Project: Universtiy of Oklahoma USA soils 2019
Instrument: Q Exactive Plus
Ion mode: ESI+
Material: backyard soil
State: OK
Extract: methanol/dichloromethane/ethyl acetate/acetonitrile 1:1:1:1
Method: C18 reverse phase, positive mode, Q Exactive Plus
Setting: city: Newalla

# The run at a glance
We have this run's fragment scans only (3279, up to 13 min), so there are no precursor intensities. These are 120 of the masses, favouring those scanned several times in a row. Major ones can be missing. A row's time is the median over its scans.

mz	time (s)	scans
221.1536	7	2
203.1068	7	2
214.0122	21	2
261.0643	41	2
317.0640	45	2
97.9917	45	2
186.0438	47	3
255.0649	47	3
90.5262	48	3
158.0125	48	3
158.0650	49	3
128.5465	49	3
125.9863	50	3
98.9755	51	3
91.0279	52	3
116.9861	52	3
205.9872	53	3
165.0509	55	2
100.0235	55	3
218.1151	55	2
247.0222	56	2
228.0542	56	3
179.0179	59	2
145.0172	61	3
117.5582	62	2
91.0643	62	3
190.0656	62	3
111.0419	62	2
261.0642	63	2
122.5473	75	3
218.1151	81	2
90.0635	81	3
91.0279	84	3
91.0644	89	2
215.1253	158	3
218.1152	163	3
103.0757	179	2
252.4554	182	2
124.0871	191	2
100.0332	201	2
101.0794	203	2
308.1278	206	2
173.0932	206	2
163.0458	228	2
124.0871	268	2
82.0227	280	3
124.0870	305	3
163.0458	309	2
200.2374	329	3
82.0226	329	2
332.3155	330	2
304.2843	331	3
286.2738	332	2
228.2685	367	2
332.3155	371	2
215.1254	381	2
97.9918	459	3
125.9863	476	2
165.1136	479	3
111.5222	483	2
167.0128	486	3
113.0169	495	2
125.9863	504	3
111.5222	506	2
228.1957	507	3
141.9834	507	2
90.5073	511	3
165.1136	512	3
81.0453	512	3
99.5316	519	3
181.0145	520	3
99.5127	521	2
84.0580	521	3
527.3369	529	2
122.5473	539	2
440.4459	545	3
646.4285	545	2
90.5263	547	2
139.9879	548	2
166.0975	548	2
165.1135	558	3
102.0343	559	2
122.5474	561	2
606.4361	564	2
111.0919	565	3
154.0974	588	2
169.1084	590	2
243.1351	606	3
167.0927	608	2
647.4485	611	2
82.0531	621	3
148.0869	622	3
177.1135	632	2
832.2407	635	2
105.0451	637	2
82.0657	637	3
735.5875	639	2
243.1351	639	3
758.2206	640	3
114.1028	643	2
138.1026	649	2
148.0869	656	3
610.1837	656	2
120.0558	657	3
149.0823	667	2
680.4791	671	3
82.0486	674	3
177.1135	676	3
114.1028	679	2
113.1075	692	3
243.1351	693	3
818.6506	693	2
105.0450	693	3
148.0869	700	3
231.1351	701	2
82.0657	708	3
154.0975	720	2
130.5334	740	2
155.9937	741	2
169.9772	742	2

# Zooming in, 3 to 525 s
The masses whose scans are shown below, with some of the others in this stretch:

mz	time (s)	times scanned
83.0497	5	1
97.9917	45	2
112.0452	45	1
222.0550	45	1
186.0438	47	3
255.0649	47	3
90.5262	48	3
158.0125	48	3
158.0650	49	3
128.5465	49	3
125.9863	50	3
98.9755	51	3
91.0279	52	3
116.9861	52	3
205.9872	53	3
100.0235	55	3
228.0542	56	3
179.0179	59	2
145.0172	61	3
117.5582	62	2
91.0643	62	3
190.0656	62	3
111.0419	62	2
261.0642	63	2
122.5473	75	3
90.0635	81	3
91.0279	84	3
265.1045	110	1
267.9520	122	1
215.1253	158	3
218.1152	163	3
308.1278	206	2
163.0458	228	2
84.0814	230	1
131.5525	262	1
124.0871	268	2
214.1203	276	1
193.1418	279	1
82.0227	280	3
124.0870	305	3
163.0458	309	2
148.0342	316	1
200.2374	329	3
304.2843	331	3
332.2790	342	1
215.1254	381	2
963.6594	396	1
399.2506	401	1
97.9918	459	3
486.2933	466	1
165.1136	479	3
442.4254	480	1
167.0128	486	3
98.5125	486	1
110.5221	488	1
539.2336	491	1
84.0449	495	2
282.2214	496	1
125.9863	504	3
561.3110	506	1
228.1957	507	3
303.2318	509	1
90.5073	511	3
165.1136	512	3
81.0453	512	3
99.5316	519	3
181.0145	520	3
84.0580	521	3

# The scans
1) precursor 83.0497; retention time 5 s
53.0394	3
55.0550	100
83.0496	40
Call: The ion is C5H7O+.
Annotated peaks: 83.0496 precursor | 55.0550 C4H7+ (loss of CO)

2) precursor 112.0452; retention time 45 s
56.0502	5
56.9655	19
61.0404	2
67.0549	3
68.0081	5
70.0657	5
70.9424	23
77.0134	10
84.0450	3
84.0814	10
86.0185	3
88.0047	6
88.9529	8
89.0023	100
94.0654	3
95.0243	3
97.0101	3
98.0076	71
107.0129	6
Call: Unassigned.

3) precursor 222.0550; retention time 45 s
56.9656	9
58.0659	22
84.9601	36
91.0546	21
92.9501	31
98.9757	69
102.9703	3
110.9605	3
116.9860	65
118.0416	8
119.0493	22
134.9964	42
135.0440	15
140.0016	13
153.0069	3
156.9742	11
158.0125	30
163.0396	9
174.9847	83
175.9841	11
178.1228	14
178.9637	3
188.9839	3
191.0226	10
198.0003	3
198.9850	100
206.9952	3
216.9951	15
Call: Small ions: 58.0659 C3H8N+.

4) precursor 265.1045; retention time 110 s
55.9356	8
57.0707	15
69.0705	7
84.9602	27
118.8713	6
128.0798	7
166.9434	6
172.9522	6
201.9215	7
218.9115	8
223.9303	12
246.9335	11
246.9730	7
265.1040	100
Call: Small ions: 69.0705 C5H9+, 57.0707 C4H9+.

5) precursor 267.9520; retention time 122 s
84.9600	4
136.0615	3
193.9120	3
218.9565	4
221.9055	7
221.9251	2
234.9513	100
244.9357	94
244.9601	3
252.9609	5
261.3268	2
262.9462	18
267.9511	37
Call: Likely inorganic or metal-containing ion.

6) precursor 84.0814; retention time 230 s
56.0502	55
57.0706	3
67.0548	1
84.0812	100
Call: Best ion formula, uncertain: C5H10N+. This scan alone may not settle the call.
Annotated peaks: 84.0812 precursor | 57.0706 C4H9+ (loss of HCN) | 56.0502 C3H6N+ (loss of C2H4)
Chance of each structure for C5H9N [M+H]+: Pentanenitrile, CCCCC#N: 0.25 | 2-methyl-3-methylideneazetidine, C=C1CNC1C: 0.03 | none of these: 0.72

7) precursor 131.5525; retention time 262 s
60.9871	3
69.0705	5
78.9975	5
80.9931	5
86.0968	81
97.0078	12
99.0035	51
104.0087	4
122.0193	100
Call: No annotation.

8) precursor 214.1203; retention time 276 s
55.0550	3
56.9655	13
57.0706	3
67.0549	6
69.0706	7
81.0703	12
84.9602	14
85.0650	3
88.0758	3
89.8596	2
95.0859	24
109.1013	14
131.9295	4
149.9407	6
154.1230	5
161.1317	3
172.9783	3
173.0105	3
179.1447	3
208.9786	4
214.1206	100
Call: Likely DEET, CCN(CC)C(=O)c1cccc(C)c1 (C12H17NO, [M+Na]+). Class: Benzene and substituted derivatives. Another ion of the same compound would help confirm this.
Annotated peaks: 214.1206 precursor | 154.1230 C9H16NO+ (loss of C3HNa) | 109.1013 C8H13+ | 95.0859 C7H11+ | 88.0758 C4H10NO+ | 85.0650 C5H9O+ | 81.0703 C6H9+ | 69.0706 C5H9+ | 67.0549 C5H7+ | 57.0706 C4H9+ | 55.0550 C4H7+

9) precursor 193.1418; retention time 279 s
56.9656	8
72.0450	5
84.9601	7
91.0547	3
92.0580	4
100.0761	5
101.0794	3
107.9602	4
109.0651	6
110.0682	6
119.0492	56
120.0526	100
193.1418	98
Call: The ion is C12H18NO+. The selected precursor is its M+1 isotope peak.

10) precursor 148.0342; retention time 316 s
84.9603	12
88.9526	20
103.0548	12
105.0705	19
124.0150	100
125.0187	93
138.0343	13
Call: Small ions: 103.0548 C8H7+.

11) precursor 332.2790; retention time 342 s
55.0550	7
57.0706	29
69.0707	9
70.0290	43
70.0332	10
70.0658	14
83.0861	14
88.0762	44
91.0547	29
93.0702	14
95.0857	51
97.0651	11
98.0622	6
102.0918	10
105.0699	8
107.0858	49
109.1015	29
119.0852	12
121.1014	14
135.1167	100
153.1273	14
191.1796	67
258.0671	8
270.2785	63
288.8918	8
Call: The ion is C18H38NO4+.
Annotated peaks: 270.2785 C17H36NO+ (loss of CH2O3) | 153.1273 C10H17O+ | 135.1167 C10H15+ | 121.1014 C9H13+ | 119.0852 C9H11+ | 109.1015 C8H13+ | 107.0858 C8H11+ | 105.0699 C8H9+ | 97.0651 C6H9O+ | 95.0857 C7H11+ | 93.0702 C7H9+ | 91.0547 C7H7+ | 83.0861 C6H11+ | 69.0707 C5H9+ | 57.0706 C4H9+ | 55.0550 C4H7+

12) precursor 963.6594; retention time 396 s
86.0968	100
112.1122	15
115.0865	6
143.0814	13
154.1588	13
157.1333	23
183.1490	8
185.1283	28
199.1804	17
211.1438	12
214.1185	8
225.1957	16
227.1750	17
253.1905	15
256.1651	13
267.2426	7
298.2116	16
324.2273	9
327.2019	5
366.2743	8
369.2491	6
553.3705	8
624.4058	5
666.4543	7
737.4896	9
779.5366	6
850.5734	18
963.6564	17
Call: Small ions: 154.1588 C10H20N+, 143.0814 C6H11N2O2+, 115.0865 C5H11N2O+, 112.1122 C7H14N+, 86.0968 C5H12N+.

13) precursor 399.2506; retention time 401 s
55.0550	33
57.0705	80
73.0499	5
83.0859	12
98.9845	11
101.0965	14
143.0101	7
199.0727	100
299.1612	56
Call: [M+H]+ of C18H39O7P: Tri(butoxyethyl)phosphate, CCCCOCCOP(=O)(OCCOCCCC)OCCOCCCC. Class: Organic phosphoric acids and derivatives.
Annotated peaks: 299.1612 C12H28O6P+ (piece *OP(=O)(OCCOCCCC)OCCOCCCC) | 199.0727 C6H16O5P+ | 143.0101 C2H8O5P+ | 101.0965 C6H13O+ (piece *CCOCCCC) | 98.9845 H4O4P+ | 83.0859 C6H11+ | 57.0705 C4H9+ (piece *CCCC) | 55.0550 C4H7+
Chance of each structure for C18H39O7P [M+H]+: Tri(butoxyethyl)phosphate, CCCCOCCOP(=O)(OCCOCCCC)OCCOCCCC: 0.97 | none of these: 0.03

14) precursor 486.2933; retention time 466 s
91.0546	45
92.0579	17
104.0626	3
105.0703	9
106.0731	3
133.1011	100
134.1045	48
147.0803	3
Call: Small ions: 133.1011 C10H13+, 105.0703 C8H9+, 91.0546 C7H7+.

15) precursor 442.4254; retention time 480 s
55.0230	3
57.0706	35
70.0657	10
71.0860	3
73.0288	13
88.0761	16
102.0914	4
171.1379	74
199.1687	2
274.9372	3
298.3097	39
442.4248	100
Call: The ion is C27H56NO3+. Class: Fatty Acyls.
Annotated peaks: 442.4248 precursor | 298.3097 C19H40NO+ | 171.1379 C10H19O2+ | 102.0914 C5H12NO+ | 88.0761 C4H10NO+ | 73.0288 C3H5O2+ | 71.0860 C5H11+ | 70.0657 C4H8N+ | 57.0706 C4H9+

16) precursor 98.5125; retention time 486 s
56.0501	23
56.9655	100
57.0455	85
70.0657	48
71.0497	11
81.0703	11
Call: Not annotated.

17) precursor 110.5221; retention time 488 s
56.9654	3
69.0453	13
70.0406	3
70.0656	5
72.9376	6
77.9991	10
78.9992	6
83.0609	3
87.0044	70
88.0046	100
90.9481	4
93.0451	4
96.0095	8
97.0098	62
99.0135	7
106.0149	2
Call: No confident match or formula.

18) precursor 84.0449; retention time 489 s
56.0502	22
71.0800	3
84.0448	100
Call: The ion is C4H6NO+. This scan alone may not settle the call.
Annotated peaks: 84.0448 precursor | 56.0502 C3H6N+ (loss of CO)

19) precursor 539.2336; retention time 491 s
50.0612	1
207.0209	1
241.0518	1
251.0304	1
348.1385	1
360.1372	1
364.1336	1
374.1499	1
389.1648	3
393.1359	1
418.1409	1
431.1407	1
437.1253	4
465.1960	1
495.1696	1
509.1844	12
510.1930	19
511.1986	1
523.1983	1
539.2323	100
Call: C36H31N2O3+; most likely C36H30N2O3 as [M+H]+. No structure assigned. Class: Benzopyrans.
Annotated peaks: 539.2323 precursor | 510.1930 C34H26N2O3+• | 509.1844 C34H25N2O3+ (loss of C2H6) | 465.1960 C33H25N2O+ (loss of C3H6O2) | 431.1407 C28H19N2O3+ | 389.1648 C27H21N2O+ | 360.1372 C26H18NO+ | 348.1385 C25H18NO+
Chance of each structure for C36H30N2O3 [M+H]+: CCN(c1ccc(C)cc1)c1ccc2c(c1)Oc1cc(C)c(Nc3ccccc3)cc1C21OC(=O)c2ccccc21: 0.24 | CCN(c1ccc2c(c1)Oc1cc(C)c(Nc3ccccc3)cc1C21OC(=O)c2ccccc21)c1ccccc1C: 0.18 | CCN(c1ccccc1)c1ccc2c(c1)Oc1cc(C)c(Nc3ccc(C)cc3)cc1C21OC(=O)c2ccccc21: 0.04 | none of these: 0.54

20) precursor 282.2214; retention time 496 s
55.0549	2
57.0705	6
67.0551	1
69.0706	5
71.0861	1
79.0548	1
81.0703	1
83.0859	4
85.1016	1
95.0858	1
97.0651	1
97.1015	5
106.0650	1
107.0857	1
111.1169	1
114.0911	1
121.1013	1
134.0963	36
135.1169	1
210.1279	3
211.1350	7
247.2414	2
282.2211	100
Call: The ion is C20H28N+.
Annotated peaks: 282.2211 precursor | 211.1350 C15H17N+• | 210.1279 C15H16N+ (loss of C5H12) | 134.0963 C9H12N+ | 97.1015 C7H13+ | 83.0859 C6H11+ | 69.0706 C5H9+ | 57.0705 C4H9+ | 55.0549 C4H7+
Chance of each structure for C20H27N [M+H]+: DBDPA, CC(C)(C)c1ccc(Nc2ccc(C(C)(C)C)cc2)cc1: 0.10 | N-phenyl-4-(2,4,4-trimethylpentan-2-yl)aniline, CC(C)(C)CC(C)(C)c1ccc(Nc2ccccc2)cc1: 0.05 | none of these: 0.85

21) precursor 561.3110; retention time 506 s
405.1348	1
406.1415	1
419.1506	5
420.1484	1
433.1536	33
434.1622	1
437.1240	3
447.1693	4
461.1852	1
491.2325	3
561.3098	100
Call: [M+H]+ of C37H40N2O3; best candidate, uncertain: CCCCCN(CCCCC)c1ccc2c(c1)Oc1cc(C)c(Nc3ccccc3)cc1C21OC(=O)c2ccccc21. Class: Benzopyrans.
Annotated peaks: 561.3098 precursor | 491.2325 C32H31N2O3+ (loss of C5H10) | 447.1693 C29H23N2O3+ | 433.1536 C28H21N2O3+ | 419.1506 C28H21NO3+•
Chance of each structure for C37H40N2O3 [M+H]+: CCCCCN(CCCCC)c1ccc2c(c1)Oc1cc(C)c(Nc3ccccc3)cc1C21OC(=O)c2ccccc21: 0.67 | CCCCCN(CCCCC)c1ccc2c(c1)Oc1cc(Nc3ccccc3)c(C)cc1C21OC(=O)c2ccccc21: 0.04 | Cc1cc2c(cc1Nc1ccccc1)C1(OC(=O)c3ccccc31)c1ccc(N(CCC(C)C)CCC(C)C)cc1O2: 0.04 | none of these: 0.25

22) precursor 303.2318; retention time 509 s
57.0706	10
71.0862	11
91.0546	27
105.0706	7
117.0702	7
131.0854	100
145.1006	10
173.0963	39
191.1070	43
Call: The ion is C20H31O2+.
Annotated peaks: 191.1070 C12H15O2+ | 173.0963 C12H13O+ | 145.1006 C11H13+ | 131.0854 C10H11+ | 117.0702 C9H9+ | 105.0706 C8H9+ | 91.0546 C7H7+ | 71.0862 C5H11+ | 57.0706 C4H9+

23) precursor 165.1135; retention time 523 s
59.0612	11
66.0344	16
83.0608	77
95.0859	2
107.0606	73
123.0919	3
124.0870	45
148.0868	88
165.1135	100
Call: The ion is C8H13N4+.
Annotated peaks: 165.1135 precursor | 148.0868 C8H10N3+ (loss of NH3) | 124.0870 C6H10N3+ (loss of C2H3N) | 107.0606 C6H7N2+ (loss of C2H6N2) | 83.0608 C4H7N2+ (loss of C4H6N2) | 66.0344 C4H4N+ (loss of C4H9N3) | 59.0612 C2H7N2+

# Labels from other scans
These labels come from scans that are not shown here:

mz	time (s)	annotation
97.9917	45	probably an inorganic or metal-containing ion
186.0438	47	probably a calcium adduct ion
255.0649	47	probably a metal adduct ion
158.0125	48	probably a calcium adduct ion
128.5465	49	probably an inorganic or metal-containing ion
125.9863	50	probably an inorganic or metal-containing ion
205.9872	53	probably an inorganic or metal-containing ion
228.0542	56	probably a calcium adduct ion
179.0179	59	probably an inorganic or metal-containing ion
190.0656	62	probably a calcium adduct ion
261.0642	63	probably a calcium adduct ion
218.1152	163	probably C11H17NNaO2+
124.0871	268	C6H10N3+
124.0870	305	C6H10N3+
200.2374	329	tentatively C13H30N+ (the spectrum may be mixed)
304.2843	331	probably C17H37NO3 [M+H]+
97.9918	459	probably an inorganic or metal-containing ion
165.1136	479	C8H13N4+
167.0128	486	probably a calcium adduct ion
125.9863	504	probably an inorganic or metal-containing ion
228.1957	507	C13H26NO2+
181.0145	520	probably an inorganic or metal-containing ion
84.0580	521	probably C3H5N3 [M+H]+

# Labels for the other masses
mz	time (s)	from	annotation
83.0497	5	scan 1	C5H7O+
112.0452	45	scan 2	unknown
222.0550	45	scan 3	unknown
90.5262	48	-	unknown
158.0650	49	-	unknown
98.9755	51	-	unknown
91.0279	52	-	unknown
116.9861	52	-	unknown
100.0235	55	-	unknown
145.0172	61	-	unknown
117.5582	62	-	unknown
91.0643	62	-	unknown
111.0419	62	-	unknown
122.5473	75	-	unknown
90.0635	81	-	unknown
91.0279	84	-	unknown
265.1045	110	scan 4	unknown
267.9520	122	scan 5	probably an inorganic or metal-containing ion
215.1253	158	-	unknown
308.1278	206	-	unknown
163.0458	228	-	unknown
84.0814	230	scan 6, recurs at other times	tentatively C5H10N+ (perhaps background, or a peak's tail)
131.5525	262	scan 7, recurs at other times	unknown (perhaps background, or a peak's tail)
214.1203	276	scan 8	likely DEET, C12H17NO [M+Na]+
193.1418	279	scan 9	perhaps an isotope peak of C12H18NO+
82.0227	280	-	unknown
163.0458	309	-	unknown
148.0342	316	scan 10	unknown
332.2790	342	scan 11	C18H38NO4+
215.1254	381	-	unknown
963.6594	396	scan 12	unknown
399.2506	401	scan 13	Tri(butoxyethyl)phosphate, C18H39O7P [M+H]+, usually a lab contaminant
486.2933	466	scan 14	unknown
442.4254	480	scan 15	C27H56NO3+
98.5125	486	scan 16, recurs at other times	unknown (perhaps background, or a peak's tail)
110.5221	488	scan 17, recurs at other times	unknown (perhaps background, or a peak's tail)
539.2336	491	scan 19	probably C36H30N2O3 [M+H]+
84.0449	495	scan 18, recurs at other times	probably C4H6NO+ (perhaps background, or a peak's tail)
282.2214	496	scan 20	C20H28N+
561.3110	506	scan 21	tentatively CCCCCN(CCCCC)c1ccc2c(c1)Oc1cc(C)c(Nc3ccccc3)cc1C21OC(=O)c2ccccc21, C37H40N2O3 [M+H]+
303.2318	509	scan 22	C20H31O2+
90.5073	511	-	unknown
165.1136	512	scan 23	C8H13N4+
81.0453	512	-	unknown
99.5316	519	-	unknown